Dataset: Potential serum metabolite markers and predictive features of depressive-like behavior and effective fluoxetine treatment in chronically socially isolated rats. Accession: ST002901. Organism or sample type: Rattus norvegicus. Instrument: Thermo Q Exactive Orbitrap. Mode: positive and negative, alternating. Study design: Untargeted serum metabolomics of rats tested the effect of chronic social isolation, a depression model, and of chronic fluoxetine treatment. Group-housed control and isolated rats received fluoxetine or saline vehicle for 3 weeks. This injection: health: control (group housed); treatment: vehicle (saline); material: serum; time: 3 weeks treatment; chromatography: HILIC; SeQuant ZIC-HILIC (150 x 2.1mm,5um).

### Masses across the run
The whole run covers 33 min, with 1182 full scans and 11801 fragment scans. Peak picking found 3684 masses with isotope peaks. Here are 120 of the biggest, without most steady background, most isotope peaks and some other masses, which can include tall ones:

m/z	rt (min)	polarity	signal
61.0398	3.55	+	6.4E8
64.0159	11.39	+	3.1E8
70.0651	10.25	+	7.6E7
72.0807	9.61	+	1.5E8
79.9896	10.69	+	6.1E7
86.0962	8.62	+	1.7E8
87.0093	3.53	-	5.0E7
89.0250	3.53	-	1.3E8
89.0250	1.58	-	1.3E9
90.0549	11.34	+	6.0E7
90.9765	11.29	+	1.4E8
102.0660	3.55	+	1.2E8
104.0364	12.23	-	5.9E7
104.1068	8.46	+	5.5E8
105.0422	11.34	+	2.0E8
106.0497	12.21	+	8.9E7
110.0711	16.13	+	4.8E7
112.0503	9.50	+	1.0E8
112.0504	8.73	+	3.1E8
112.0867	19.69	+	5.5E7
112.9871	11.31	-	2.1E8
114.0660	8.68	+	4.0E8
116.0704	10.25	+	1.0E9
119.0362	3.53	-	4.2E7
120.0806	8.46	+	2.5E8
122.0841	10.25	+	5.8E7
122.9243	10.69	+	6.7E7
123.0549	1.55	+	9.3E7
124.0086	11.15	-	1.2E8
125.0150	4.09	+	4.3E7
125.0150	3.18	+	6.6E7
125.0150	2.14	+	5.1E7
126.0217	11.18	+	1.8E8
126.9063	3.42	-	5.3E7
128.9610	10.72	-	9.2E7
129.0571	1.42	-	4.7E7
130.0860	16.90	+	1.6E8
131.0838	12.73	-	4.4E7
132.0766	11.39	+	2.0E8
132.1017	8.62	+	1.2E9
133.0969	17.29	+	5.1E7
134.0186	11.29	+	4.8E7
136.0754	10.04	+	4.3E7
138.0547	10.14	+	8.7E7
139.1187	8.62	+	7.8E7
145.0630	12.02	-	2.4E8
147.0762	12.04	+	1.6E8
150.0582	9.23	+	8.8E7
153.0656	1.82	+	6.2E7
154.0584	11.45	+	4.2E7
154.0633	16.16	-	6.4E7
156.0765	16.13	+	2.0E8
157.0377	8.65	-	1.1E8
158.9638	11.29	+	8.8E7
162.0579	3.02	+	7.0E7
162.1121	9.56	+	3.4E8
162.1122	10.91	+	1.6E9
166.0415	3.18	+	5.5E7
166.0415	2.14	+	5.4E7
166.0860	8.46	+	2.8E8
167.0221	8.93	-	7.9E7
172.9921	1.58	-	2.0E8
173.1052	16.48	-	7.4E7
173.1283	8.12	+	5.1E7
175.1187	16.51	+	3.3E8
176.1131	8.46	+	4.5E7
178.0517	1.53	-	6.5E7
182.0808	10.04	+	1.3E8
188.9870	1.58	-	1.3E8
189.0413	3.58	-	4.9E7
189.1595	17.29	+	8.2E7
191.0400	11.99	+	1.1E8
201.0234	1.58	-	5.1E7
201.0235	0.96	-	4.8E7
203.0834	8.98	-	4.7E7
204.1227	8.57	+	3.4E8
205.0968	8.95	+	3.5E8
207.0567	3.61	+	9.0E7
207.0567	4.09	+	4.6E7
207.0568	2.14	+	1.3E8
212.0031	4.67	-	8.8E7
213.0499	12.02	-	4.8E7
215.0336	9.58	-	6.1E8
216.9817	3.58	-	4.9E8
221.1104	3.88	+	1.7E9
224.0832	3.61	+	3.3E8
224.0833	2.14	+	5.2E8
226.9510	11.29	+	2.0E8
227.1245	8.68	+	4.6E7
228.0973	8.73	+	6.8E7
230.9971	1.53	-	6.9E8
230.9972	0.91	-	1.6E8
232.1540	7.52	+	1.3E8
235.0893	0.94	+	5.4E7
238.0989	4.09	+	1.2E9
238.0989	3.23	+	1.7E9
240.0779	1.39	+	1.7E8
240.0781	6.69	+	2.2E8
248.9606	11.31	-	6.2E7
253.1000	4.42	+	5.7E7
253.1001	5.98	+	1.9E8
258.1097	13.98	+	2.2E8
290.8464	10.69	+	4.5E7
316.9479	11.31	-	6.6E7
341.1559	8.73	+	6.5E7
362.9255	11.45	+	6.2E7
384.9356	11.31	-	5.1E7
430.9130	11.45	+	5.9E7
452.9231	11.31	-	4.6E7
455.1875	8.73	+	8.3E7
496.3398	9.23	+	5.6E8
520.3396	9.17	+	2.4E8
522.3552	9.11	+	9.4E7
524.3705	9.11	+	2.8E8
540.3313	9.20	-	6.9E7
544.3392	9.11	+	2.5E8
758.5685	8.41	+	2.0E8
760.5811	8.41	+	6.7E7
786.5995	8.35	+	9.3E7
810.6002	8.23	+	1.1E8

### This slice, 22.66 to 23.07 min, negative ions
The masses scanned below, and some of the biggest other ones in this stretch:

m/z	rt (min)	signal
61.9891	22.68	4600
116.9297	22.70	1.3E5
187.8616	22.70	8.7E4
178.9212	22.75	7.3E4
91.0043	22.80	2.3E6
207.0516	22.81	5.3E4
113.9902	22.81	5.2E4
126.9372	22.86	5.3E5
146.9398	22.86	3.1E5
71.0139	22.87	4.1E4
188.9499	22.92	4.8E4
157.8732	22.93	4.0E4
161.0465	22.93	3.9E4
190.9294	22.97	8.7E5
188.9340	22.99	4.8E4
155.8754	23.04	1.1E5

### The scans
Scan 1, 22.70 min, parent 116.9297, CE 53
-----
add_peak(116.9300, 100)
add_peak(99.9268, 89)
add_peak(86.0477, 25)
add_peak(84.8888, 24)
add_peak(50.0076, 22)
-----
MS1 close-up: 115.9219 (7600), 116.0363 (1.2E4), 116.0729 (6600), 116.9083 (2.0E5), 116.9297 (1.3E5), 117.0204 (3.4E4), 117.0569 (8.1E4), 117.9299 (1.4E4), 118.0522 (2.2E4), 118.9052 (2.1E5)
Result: Reads as inorganic or metal-containing ion. This scan alone may not settle the call. Confidence 0.78. The spectrum may be mixed.

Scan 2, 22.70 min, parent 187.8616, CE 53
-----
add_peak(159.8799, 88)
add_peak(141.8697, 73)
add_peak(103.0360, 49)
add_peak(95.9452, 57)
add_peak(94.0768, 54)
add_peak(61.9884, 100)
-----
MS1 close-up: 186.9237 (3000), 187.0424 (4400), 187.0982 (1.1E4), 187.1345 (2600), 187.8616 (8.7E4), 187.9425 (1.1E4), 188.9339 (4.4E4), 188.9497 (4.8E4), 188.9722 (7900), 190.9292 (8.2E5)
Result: Reads as inorganic or metal-containing ion. This scan alone may not settle the call. Confidence 0.78.

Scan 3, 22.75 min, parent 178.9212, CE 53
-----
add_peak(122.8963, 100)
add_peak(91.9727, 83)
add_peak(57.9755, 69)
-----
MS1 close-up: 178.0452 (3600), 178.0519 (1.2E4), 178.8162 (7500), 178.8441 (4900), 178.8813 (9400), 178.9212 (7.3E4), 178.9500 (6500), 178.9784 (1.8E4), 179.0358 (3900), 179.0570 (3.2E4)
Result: Reads as inorganic or metal-containing ion. This scan alone may not settle the call. Confidence 0.78. The spectrum may be mixed.

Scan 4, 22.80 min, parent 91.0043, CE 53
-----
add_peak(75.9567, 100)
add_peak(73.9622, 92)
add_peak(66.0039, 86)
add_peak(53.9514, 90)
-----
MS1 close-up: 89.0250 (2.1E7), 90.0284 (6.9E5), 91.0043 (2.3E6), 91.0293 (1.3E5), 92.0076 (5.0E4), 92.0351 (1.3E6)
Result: Reads as inorganic or metal-containing ion. Confidence 0.65.

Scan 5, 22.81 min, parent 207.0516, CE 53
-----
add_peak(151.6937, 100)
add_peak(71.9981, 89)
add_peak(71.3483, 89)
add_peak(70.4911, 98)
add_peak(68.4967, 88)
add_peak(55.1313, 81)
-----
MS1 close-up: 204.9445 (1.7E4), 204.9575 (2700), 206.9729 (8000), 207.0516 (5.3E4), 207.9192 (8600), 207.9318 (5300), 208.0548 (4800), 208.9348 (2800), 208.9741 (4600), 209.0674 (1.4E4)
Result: Ion formula probably C8H7N4O3-. Another ion of the same compound would help confirm this. Much of the strong signal is not assigned to this ion.

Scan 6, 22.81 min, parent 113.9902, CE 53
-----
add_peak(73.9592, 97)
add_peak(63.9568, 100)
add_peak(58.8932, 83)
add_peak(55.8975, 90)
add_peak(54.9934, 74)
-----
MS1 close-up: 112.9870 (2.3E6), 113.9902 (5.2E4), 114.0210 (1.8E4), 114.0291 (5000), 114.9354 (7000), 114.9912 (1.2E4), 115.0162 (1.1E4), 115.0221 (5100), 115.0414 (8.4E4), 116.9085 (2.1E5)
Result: Reads as inorganic or metal-containing ion. Confidence 0.65.

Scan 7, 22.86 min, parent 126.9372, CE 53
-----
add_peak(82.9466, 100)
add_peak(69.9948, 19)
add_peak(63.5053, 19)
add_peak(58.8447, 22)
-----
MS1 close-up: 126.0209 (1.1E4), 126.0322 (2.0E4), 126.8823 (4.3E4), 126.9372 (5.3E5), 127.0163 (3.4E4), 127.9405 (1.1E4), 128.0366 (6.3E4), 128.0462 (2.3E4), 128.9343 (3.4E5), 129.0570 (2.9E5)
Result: Reads as inorganic or metal-containing ion. This scan alone may not settle the call. Confidence 0.78.

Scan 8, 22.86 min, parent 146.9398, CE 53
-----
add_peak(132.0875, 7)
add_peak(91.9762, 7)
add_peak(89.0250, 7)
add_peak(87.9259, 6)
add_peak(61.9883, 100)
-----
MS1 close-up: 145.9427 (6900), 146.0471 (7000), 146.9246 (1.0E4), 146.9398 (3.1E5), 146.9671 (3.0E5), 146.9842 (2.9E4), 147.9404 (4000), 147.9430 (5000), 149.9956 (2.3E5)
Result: Reads as inorganic or metal-containing ion. This scan alone may not settle the call. Confidence 0.78. The spectrum may be mixed.

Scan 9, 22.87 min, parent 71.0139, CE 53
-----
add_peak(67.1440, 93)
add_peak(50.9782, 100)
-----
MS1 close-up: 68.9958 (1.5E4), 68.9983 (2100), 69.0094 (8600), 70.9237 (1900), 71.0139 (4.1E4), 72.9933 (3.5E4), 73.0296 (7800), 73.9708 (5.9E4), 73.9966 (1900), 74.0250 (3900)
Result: Ion formula probably C3H3O2-. Another ion of the same compound would help confirm this. Much of the strong signal is not assigned to this ion.

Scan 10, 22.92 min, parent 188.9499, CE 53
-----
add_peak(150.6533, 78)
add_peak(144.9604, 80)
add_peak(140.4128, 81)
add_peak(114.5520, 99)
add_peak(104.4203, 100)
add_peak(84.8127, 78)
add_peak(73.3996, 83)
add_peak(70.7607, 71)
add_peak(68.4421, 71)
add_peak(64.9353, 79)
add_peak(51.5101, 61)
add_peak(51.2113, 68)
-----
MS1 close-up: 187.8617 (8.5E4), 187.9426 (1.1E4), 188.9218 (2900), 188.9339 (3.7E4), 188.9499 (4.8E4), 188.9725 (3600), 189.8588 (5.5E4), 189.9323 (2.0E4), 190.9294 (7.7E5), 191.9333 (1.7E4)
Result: Reads as inorganic or metal-containing ion. This scan alone may not settle the call. Confidence 0.78.

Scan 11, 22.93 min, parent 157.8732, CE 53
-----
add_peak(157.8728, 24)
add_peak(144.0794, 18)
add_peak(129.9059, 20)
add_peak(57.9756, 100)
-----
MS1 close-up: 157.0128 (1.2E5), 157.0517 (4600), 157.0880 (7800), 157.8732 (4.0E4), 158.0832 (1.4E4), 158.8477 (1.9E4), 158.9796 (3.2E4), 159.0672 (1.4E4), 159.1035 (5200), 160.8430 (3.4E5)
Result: Reads as inorganic or metal-containing ion. This scan alone may not settle the call. Confidence 0.78.

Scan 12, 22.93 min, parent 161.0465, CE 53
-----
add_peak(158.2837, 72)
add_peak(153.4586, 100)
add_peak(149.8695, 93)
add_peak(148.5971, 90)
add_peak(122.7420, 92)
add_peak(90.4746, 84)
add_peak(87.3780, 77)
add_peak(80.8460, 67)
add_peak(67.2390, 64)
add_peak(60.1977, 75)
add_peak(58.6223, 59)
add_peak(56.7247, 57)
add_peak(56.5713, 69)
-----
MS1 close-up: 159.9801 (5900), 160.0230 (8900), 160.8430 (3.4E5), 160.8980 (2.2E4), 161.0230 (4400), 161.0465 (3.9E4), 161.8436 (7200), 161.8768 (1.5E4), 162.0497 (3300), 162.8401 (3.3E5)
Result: Ion formula probably C7H5N4O-. This scan alone may not settle the call. Much of the strong signal is not assigned to this ion. The spectrum may be mixed.

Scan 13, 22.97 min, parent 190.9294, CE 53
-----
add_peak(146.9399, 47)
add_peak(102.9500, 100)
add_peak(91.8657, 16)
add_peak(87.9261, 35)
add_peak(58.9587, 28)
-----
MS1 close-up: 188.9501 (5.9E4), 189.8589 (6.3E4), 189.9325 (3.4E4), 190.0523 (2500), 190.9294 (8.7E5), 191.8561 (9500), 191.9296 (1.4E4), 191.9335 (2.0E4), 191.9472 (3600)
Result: Reads as inorganic or metal-containing ion. Confidence 0.80.

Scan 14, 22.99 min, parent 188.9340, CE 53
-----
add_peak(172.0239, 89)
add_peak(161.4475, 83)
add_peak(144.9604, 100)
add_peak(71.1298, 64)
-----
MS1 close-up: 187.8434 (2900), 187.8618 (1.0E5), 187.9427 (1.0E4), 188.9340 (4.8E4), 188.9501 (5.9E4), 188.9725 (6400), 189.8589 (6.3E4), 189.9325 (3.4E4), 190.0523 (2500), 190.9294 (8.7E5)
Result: Reads as inorganic or metal-containing ion. This scan alone may not settle the call. Confidence 0.78. The spectrum may be mixed.

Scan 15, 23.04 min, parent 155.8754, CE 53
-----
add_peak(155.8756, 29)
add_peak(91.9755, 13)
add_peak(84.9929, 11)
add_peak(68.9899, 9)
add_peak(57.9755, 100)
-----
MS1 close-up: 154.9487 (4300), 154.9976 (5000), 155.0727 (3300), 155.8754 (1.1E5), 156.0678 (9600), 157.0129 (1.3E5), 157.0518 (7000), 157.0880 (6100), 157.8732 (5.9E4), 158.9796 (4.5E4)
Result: Reads as inorganic or metal-containing ion. Confidence 0.65.

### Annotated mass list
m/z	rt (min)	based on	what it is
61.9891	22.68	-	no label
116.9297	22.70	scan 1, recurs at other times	probably an inorganic or metal-containing ion (perhaps background, or a peak's tail)
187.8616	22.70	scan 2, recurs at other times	probably an inorganic or metal-containing ion (perhaps background, or a peak's tail)
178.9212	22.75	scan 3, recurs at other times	probably an inorganic or metal-containing ion (perhaps background, or a peak's tail)
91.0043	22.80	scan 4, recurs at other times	probably an inorganic or metal-containing ion (perhaps background, or a peak's tail)
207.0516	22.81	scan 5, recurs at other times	tentatively C8H7N4O3- (the spectrum may be mixed) (perhaps background, or a peak's tail)
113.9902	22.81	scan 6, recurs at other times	probably an inorganic or metal-containing ion (perhaps background, or a peak's tail)
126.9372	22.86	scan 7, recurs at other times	probably an inorganic or metal-containing ion (perhaps background, or a peak's tail)
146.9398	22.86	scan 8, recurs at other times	probably an inorganic or metal-containing ion (perhaps background, or a peak's tail)
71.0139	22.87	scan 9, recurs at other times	tentatively C3H3O2- (the spectrum may be mixed) (perhaps background, or a peak's tail)
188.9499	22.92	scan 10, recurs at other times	probably an inorganic or metal-containing ion (perhaps background, or a peak's tail)
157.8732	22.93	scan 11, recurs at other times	probably an inorganic or metal-containing ion (perhaps background, or a peak's tail)
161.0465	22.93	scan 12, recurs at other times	tentatively C7H5N4O- (the spectrum may be mixed) (perhaps background, or a peak's tail)
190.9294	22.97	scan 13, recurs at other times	probably an inorganic or metal-containing ion (perhaps background, or a peak's tail)
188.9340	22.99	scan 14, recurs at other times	probably an inorganic or metal-containing ion (perhaps background, or a peak's tail)
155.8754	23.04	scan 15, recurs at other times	probably an inorganic or metal-containing ion (perhaps background, or a peak's tail)